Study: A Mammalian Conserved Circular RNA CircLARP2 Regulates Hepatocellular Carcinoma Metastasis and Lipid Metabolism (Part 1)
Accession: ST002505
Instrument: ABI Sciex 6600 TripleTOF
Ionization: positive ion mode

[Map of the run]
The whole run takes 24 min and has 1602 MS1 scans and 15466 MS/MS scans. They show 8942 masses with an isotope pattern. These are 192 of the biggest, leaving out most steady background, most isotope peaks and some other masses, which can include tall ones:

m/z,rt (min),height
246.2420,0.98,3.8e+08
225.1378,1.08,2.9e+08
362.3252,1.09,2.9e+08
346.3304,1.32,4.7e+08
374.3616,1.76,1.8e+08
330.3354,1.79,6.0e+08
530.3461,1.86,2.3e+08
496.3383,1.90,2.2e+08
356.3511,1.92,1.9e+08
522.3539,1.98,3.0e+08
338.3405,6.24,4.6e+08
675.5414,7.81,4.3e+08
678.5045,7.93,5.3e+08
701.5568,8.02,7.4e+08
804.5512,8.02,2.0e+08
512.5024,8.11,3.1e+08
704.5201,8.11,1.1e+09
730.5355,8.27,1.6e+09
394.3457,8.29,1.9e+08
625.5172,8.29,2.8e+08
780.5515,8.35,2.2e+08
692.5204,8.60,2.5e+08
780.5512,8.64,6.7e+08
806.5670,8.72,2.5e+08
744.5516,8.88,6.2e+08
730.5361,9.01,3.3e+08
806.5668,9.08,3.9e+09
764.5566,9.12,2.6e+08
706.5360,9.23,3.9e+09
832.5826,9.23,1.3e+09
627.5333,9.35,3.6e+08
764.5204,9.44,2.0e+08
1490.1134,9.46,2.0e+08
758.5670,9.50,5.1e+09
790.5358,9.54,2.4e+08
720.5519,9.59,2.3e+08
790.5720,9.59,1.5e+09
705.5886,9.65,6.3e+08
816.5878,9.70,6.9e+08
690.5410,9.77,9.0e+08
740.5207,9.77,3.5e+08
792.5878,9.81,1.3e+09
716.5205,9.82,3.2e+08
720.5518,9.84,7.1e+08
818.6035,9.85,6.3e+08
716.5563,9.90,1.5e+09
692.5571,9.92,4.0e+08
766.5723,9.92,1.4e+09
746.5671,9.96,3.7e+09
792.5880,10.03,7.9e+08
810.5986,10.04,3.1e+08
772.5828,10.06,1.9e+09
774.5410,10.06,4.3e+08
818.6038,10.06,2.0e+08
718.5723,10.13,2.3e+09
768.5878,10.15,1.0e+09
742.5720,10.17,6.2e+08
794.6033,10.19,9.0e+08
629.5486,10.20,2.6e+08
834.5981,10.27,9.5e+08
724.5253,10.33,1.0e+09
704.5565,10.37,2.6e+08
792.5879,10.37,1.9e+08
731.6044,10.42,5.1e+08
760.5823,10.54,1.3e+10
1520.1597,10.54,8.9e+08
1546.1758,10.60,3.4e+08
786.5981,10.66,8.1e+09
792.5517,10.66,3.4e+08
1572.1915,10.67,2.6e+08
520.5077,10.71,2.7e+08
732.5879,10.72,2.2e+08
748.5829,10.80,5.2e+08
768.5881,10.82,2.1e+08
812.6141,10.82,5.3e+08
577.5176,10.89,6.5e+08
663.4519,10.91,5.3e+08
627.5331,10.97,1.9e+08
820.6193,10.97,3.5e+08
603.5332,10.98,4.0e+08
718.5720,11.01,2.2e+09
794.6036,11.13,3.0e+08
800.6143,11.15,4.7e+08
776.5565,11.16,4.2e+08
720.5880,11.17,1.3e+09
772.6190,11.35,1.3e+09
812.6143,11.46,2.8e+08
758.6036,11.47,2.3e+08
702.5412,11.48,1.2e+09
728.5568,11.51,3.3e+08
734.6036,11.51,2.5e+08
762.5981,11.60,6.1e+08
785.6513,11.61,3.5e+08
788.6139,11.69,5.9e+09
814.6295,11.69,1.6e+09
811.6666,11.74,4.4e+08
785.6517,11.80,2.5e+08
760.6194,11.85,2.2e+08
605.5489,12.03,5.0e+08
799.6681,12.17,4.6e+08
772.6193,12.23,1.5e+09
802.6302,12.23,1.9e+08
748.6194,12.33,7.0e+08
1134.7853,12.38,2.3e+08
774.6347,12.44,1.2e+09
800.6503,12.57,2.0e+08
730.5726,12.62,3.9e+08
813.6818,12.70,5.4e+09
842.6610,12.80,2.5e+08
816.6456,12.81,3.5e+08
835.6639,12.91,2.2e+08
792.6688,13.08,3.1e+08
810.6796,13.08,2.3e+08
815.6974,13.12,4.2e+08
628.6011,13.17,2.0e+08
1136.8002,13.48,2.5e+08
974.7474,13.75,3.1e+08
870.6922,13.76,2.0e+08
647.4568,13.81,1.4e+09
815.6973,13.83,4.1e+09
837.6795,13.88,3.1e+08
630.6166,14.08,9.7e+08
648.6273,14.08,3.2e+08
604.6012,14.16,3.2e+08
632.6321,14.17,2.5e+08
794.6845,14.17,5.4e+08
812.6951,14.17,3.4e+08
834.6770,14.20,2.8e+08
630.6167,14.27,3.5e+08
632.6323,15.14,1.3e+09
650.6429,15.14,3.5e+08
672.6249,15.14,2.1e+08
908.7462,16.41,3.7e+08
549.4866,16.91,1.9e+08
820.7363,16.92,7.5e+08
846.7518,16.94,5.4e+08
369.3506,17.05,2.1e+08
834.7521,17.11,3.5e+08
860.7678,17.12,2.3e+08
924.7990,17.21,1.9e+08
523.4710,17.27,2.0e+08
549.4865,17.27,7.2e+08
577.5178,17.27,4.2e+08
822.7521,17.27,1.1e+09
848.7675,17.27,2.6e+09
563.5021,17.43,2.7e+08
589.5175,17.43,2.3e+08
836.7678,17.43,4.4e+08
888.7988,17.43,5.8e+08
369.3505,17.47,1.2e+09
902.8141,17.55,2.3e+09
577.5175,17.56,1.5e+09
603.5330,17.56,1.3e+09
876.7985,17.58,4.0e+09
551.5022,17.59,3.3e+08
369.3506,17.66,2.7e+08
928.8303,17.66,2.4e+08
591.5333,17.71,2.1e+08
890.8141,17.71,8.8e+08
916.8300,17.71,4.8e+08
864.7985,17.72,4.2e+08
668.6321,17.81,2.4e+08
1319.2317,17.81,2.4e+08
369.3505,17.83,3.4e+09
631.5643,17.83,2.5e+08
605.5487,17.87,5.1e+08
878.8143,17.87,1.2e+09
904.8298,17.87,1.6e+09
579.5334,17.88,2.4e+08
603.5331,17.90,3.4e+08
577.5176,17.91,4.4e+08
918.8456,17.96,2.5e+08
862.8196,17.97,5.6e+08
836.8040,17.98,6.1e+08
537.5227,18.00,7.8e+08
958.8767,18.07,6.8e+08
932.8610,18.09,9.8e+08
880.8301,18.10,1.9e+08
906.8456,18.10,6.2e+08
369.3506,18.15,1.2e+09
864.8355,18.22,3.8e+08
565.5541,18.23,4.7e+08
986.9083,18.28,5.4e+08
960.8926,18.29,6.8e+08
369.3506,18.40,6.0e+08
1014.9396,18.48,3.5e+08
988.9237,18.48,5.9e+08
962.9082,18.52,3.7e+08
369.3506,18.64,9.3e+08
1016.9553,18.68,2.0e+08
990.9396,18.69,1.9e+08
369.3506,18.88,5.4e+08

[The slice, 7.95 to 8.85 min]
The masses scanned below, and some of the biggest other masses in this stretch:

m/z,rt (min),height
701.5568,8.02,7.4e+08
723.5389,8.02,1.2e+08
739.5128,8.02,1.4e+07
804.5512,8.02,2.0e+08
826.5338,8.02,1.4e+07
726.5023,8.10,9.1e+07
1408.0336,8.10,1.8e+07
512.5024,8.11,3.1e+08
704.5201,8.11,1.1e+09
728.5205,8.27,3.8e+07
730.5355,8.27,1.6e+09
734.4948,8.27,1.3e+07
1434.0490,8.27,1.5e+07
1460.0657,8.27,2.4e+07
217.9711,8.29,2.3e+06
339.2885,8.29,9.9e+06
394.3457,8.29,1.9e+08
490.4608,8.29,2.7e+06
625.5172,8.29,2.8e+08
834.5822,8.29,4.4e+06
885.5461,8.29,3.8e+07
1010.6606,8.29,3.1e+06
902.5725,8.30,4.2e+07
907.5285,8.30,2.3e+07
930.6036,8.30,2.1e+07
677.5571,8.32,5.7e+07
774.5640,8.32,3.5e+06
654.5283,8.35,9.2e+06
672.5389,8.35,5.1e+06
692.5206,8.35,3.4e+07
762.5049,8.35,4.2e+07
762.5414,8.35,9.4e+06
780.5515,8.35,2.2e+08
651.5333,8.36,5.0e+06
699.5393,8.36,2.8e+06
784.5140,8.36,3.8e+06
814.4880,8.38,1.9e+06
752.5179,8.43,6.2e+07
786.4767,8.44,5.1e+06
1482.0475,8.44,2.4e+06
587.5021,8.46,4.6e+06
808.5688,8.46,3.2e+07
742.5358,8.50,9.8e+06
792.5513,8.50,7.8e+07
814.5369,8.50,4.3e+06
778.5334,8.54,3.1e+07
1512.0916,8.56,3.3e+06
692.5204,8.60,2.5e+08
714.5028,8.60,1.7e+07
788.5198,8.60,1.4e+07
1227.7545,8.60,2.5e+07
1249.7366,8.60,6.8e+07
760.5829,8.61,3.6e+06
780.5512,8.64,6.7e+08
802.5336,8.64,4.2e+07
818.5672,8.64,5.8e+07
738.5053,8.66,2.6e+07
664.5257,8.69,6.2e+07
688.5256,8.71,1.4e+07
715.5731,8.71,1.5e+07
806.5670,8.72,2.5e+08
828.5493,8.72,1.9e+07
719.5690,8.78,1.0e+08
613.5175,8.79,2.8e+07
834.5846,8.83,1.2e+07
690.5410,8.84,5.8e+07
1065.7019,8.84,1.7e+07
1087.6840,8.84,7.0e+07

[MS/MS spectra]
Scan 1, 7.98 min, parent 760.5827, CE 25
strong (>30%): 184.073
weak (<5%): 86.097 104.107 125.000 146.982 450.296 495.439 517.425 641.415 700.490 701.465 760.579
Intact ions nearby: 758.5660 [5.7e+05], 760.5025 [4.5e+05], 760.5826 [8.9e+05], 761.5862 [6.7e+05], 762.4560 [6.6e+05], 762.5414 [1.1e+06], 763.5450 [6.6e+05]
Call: Peaks explained: 184.073 C5H15NO4P+, 86.097 C5H12N+. Likely formula C42H82NO8P ([M+H]+, ion C42H83NO8P+). (p = 0.93) Class: Glycerophospholipids.

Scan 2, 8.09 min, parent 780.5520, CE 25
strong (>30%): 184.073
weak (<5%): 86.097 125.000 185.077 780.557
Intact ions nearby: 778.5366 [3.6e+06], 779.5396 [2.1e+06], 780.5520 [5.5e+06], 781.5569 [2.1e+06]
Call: Likely formula C44H78NO8P ([M+H]+, ion C44H79NO8P+). (p = 1.00) Class: Glycerophospholipids.

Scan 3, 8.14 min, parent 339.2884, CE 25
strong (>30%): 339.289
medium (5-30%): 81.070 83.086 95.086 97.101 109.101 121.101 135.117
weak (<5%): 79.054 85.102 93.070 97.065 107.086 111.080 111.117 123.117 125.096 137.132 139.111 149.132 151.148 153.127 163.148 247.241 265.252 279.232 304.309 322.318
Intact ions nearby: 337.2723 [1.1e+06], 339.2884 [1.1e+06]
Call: Assigned product ions: 95.086 C7H11+, 83.086 C6H11+. The ion is C21H39O3+. (p = 1.00) Class: Glycerolipids. Possibly formed in the source.

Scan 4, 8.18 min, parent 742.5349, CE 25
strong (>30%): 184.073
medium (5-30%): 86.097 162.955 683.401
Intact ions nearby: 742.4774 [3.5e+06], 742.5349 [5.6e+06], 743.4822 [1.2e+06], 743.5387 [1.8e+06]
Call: Assigned ions: 184.073 C5H15NO4P+, 86.097 C5H12N+. Ion formula probably C41H77NO8P+.

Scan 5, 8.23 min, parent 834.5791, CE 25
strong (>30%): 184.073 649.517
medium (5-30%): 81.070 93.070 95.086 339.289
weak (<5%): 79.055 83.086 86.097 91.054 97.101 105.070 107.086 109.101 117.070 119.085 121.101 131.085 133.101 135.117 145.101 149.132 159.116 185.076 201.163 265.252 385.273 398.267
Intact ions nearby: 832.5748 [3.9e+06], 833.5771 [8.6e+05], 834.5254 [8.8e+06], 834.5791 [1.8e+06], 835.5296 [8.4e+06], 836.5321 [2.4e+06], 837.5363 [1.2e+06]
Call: Fragments with one fitting formula: 95.086 C7H11+, 93.070 C7H9+, 81.070 C6H9+. The spectrum may be mixed.

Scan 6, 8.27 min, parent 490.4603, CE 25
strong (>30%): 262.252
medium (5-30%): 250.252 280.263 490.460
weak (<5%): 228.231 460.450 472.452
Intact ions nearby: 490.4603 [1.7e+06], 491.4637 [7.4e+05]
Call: Likely formula C32H61NO3 ([M+H-H2O]+, ion C32H60NO2+). (p = 0.88)

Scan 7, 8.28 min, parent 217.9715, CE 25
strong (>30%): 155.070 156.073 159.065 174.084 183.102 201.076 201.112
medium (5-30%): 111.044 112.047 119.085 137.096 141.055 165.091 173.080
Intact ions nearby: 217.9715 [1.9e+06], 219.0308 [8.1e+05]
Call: No confident match or formula.

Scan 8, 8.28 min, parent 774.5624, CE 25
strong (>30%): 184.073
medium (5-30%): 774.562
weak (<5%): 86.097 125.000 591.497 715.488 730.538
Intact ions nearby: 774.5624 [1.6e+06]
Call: Peaks explained: 184.073 C5H15NO4P+, 86.097 C5H12N+. Likely formula C42H80NO9P ([M+H]+, ion C42H81NO9P+). (p = 0.84) Class: Glycerophospholipids.

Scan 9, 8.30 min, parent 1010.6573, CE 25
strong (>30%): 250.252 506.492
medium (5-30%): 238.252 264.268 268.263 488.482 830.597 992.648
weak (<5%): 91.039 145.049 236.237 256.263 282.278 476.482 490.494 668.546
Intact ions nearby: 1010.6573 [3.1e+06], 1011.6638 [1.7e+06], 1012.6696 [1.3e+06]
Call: Likely formula C51H95NO18 ([M+H]+, ion C51H96NO18+). (p = 0.99). Class: Sphingolipids.
Structure candidates for C51H95NO18 [M+H]+, most likely first:
CCCCCCCCCCCCC=CC(O)C(COC1OC(CO)C(OC2OC(CO)C(OC3OC(CO)C(O)C(O)C3O)C(O)C2O)C(O)C1O)NC(=O)CCCCCCCCCCCCCCC, p=28%
not listed, p=72%

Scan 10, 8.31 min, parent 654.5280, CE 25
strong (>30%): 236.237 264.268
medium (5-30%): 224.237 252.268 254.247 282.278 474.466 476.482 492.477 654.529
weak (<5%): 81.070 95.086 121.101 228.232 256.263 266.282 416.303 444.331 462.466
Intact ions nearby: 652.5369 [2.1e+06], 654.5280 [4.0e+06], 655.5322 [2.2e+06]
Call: Peaks explained: 492.477 C32H62NO2+, 474.466 C32H60NO+, 264.268 C18H34N+, 236.237 C16H30N+. A weak lead: HexCer 32:1;O2, C38H73NO8, [M+H-H2O]+. (p = 0.68)

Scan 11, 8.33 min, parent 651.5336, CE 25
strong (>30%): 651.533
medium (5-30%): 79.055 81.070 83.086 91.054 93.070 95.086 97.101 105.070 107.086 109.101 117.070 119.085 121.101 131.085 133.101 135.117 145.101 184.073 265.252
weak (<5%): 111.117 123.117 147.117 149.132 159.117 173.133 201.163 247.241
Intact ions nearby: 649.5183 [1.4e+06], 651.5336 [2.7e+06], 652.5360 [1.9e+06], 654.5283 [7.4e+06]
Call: Tentative formulas, best first: C43H71O4+, score 0.86. Fragments with one fitting formula: 121.101 C9H13+, 95.086 C7H11+, 93.070 C7H9+, 91.054 C7H7+, 81.070 C6H9+.

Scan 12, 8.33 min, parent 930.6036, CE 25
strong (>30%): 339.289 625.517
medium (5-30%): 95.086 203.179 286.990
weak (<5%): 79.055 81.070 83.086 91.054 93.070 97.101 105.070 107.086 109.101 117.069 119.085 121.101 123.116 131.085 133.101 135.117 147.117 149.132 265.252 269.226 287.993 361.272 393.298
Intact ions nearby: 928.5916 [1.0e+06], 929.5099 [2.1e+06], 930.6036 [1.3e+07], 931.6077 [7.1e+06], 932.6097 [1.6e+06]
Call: Assigned product ions: 339.289 C21H39O3+, 203.179 C15H23+. A weak lead: PI 40:5, C49H85O13P, [M+NH4]+. (p = 0.52)

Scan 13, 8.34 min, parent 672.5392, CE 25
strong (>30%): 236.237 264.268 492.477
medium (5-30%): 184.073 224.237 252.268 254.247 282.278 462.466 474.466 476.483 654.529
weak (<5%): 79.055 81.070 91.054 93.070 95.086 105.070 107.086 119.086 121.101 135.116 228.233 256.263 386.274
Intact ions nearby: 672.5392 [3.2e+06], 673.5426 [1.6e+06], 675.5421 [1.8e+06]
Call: Elutes with scan 10, and together they fit one molecule, C38H73NO8, as [M+H-H2O]+ there and [M+H]+ here. hexosylceramide; HexCer 32:1;O2; C38H73NO8; [M+H]+.

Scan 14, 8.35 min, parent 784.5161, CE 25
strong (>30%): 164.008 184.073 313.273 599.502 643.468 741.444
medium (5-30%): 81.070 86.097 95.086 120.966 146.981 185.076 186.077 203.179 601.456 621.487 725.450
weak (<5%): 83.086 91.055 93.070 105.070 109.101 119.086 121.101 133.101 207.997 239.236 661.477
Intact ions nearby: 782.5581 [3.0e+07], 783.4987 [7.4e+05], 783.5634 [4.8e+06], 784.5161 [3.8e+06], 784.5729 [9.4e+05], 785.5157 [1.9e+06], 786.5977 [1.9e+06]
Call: Fragments with one fitting formula: 95.086 C7H11+, 86.097 C5H12N+, 81.070 C6H9+.

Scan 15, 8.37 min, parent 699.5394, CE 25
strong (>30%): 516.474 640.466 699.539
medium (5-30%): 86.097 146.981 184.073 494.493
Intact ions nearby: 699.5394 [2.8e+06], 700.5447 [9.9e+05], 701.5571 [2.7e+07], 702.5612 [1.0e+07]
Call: Peaks explained: 516.474 C32H63NNaO2+, 146.981 C2H5NaO4P+. The ion is C37H77N2NaO6P+. (p = 0.96)

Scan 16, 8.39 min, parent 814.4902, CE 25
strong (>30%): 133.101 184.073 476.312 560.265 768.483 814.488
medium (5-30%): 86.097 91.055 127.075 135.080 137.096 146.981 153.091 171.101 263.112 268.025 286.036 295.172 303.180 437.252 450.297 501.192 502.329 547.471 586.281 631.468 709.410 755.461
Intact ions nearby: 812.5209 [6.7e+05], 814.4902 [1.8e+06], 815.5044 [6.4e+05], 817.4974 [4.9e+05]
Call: Fragments with one fitting formula: 135.080 C9H11O+, 133.101 C10H13+, 127.075 C7H11O2+, 91.055 C7H7+, 86.097 C5H12N+.

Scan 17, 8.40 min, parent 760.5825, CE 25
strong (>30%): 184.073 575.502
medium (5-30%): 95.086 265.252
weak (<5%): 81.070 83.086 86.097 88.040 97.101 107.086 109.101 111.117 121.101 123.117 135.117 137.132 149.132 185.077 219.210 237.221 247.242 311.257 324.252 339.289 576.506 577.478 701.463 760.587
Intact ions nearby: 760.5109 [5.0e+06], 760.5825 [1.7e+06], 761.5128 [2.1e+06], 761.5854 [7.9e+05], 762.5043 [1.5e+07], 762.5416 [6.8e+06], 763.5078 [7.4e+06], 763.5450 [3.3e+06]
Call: Assigned ions: 575.502 C37H67O4+, 265.252 C18H33O+, 237.221 C16H29O+, 184.073 C5H15NO4P+, 95.086 C7H11+, 81.070 C6H9+. Ion formula probably C42H83NO8P+. (p = 0.82) The spectrum may be mixed.

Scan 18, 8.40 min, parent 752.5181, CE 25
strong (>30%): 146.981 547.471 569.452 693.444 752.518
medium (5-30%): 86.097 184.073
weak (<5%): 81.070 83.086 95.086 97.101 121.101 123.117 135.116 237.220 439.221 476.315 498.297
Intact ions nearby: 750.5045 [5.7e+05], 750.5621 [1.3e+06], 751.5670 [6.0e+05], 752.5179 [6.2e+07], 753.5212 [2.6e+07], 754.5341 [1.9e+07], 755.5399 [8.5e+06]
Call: The ion is C40H76NNaO8P+.

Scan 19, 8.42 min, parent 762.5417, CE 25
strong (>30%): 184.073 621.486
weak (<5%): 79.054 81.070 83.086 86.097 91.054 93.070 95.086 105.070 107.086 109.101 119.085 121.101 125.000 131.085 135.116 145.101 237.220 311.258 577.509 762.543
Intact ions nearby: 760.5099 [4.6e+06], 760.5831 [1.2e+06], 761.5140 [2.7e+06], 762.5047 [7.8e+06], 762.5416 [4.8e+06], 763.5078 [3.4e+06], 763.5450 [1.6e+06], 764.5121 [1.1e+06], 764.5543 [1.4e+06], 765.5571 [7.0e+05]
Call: A weak lead: PC O-36:7, C44H76NO7P, [M+H]+. (p = 0.65) The spectrum may be mixed.

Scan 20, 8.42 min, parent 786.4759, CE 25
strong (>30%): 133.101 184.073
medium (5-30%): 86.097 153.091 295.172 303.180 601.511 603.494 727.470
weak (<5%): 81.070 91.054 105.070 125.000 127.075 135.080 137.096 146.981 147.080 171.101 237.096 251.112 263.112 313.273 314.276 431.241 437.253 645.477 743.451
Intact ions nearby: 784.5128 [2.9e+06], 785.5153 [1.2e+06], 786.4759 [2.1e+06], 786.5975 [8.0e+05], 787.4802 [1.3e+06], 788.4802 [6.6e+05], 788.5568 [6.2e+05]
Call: Fragments with one fitting formula: 133.101 C10H13+, 86.097 C5H12N+.

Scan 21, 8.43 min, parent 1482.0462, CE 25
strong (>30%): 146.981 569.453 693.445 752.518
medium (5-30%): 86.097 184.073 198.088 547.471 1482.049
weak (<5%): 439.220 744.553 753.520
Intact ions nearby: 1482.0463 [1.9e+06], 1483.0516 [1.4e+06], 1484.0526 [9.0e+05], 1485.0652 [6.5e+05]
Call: The ion is C80H152N2NaO16P2+. This ion alone may not settle the call. Much of the strong signal is not assigned to this ion.

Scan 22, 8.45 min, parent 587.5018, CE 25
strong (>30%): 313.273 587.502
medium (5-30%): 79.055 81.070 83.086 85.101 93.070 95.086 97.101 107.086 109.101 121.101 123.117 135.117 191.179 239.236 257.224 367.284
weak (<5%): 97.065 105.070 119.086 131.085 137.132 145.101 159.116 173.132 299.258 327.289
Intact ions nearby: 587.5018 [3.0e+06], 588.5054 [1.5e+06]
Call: Ion formula probably C38H67O4+. (p = 0.78)

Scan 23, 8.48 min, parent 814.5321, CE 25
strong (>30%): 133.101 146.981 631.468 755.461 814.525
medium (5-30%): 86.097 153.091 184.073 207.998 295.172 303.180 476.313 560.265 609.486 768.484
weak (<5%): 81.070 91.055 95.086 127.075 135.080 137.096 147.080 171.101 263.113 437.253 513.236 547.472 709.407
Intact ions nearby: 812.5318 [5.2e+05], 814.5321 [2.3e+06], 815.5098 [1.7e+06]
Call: Ion formula probably C45H78NNaO8P+.

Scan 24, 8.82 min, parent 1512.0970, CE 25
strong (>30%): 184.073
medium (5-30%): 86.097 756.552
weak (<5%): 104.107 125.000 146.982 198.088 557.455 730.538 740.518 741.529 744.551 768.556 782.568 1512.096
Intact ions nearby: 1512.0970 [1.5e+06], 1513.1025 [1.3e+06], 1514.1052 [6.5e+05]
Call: [2M+H]+ of C42H78NO8P; a weak lead is PE-NMe(16:0/20:3(8Z,11Z,14Z)), CCCCCC=CCC=CCC=CCCCCCCC(=O)OC(COC(=O)CCCCCCCCCCCCCCC)COP(=O)(O)OCCNC or something close to it. This ion alone may not settle the call. (p = 0.52)

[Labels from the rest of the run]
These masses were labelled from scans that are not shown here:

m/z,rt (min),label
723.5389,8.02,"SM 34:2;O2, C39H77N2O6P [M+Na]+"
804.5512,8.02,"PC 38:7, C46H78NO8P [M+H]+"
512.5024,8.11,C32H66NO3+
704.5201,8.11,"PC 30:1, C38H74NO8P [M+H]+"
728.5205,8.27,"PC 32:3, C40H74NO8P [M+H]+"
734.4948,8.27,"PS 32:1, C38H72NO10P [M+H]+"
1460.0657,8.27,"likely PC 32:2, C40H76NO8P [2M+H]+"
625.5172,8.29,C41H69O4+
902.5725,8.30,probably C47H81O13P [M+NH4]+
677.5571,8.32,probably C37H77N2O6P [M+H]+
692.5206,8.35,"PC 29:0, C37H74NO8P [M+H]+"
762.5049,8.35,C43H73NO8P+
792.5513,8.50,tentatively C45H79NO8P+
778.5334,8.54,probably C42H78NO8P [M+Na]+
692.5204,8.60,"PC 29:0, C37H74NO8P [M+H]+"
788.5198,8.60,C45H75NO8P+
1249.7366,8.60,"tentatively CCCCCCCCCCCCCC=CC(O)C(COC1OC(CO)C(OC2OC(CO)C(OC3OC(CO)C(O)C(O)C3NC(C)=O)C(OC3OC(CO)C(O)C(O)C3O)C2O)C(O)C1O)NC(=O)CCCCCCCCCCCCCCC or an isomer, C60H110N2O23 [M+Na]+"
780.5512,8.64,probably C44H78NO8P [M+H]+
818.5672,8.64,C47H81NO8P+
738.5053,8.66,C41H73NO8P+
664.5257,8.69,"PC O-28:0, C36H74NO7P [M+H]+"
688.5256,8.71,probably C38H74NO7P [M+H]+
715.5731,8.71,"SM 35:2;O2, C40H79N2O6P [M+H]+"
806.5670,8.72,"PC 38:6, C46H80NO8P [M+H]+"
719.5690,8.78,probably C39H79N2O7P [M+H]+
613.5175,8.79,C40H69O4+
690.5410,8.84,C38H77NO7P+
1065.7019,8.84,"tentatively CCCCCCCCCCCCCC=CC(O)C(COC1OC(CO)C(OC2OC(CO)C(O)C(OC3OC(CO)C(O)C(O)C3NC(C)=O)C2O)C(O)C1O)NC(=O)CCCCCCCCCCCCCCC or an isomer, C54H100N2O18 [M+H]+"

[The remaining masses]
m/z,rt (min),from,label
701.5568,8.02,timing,probably [M+H]+ of the molecule that gives 723.5389 (SM 34:2;O2)
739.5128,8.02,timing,probably [M+K]+ of the molecule that gives 723.5389 (SM 34:2;O2)
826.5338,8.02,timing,probably [M+Na]+ of the molecule that gives 804.5512 (PC 38:7)
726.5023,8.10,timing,probably [M+Na]+ of the molecule that gives 704.5201 (PC 30:1)
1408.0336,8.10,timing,probably [2M+H]+ of the molecule that gives 704.5201 (PC 30:1)
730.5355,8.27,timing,probably [M+H]+ of the molecule that gives 1460.0657 (likely PC 32:2)
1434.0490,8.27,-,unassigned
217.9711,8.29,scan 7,unassigned
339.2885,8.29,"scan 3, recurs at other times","C21H39O3+ (perhaps background, or a peak's tail)"
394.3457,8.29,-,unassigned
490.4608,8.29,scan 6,probably C32H61NO3 [M+H-H2O]+
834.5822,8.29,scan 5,unassigned
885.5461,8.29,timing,probably [M+H]+ of the molecule that gives 902.5725 (C47H81O13P)
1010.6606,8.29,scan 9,probably C51H95NO18 [M+H]+
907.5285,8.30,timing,probably [M+Na]+ of the molecule that gives 902.5725 (C47H81O13P)
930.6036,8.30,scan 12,"tentatively PI 40:5, C49H85O13P [M+NH4]+"
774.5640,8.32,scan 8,probably C42H80NO9P [M+H]+
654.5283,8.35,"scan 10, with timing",probably [M+H-H2O]+ of the molecule that gives 672.5389 (HexCer 32:1;O2)
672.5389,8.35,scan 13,"HexCer 32:1;O2, C38H73NO8 [M+H]+"
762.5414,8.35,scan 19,"tentatively PC O-36:7, C44H76NO7P [M+H]+ (the spectrum may be mixed)"
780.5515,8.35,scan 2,probably C44H78NO8P [M+H]+
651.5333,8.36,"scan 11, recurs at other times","unassigned (perhaps background, or a peak's tail)"
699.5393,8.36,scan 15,C37H77N2NaO6P+
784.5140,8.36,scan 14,unassigned
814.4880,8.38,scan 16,unassigned
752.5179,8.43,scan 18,probably C40H76NNaO8P+
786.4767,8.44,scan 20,unassigned
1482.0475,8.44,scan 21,probably C80H152N2NaO16P2+ (the spectrum may be mixed)
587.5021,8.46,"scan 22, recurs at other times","tentatively C38H67O4+ (perhaps background, or a peak's tail)"
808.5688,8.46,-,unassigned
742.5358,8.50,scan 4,tentatively C41H77NO8P+
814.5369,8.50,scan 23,tentatively C45H78NNaO8P+
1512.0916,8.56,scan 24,"tentatively PE-NMe(16:0/20:3(8Z,11Z,14Z)) or an isomer, C42H78NO8P [2M+H]+"
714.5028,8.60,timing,probably [M+Na]+ of the molecule that gives 692.5204 (PC 29:0)
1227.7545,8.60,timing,probably [M+H]+ of the molecule that gives 1249.7366 (C60H110N2O23)
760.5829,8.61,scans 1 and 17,probably C42H82NO8P [M+H]+
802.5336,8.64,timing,probably [M+Na]+ of the molecule that gives 780.5512 (C44H78NO8P)
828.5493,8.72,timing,probably [M+Na]+ of the molecule that gives 806.5670 (PC 38:6)
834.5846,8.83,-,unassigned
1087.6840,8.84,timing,probably [M+Na]+ of the molecule that gives 1065.7019 (C54H100N2O18)

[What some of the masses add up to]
- At 8.02 min, 2 masses probably come from one molecule, PC 38:7 (C46H78NO8P): 804.5512 [M+H]+ and 826.5338 [M+Na]+.
- At 8.02 min, 3 masses probably come from one molecule, SM 34:2;O2 (C39H77N2O6P): 723.5389 [M+Na]+, 701.5568 [M+H]+ and 739.5128 [M+K]+.
- At 8.11 min, 3 masses probably come from one molecule, PC 30:1 (C38H74NO8P): 704.5201 [M+H]+, 726.5023 [M+Na]+ and 1408.0336 [2M+H]+.
- At 8.27 min, 2 masses probably come from one molecule, likely PC 32:2 (C40H76NO8P): 1460.0657 [2M+H]+ and 730.5355 [M+H]+.
- At 8.30 min, 3 masses probably come from one molecule, C47H81O13P: 902.5725 [M+NH4]+, 885.5461 [M+H]+ and 907.5285 [M+Na]+.
- At 8.35 min, 2 masses probably come from one molecule, HexCer 32:1;O2 (C38H73NO8): 672.5389 [M+H]+ and 654.5283 [M+H-H2O]+.
- At 8.60 min, 2 masses probably come from one molecule, PC 29:0 (C37H74NO8P): 692.5204 [M+H]+ and 714.5028 [M+Na]+.
- At 8.60 min, 2 masses probably come from one molecule, tentatively CCCCCCCCCCCCCC=CC(O)C(COC1OC(CO)C(OC2OC(CO)C(OC3OC(CO)C(O)C(O)C3NC(C)=O)C(OC3OC(CO)C(O)C(O)C3O)C2O)C(O)C1O)NC(=O)CCCCCCCCCCCCCCC or an isomer (C60H110N2O23): 1249.7366 [M+Na]+ and 1227.7545 [M+H]+.
- At 8.64 min, 2 masses probably come from one molecule, C44H78NO8P: 780.5512 [M+H]+ and 802.5336 [M+Na]+.
- At 8.72 min, 2 masses probably come from one molecule, PC 38:6 (C46H80NO8P): 806.5670 [M+H]+ and 828.5493 [M+Na]+.
- At 8.84 min, 2 masses probably come from one molecule, tentatively CCCCCCCCCCCCCC=CC(O)C(COC1OC(CO)C(OC2OC(CO)C(O)C(OC3OC(CO)C(O)C(O)C3NC(C)=O)C2O)C(O)C1O)NC(=O)CCCCCCCCCCCCCCC or an isomer (C54H100N2O18): 1065.7019 [M+H]+ and 1087.6840 [M+Na]+.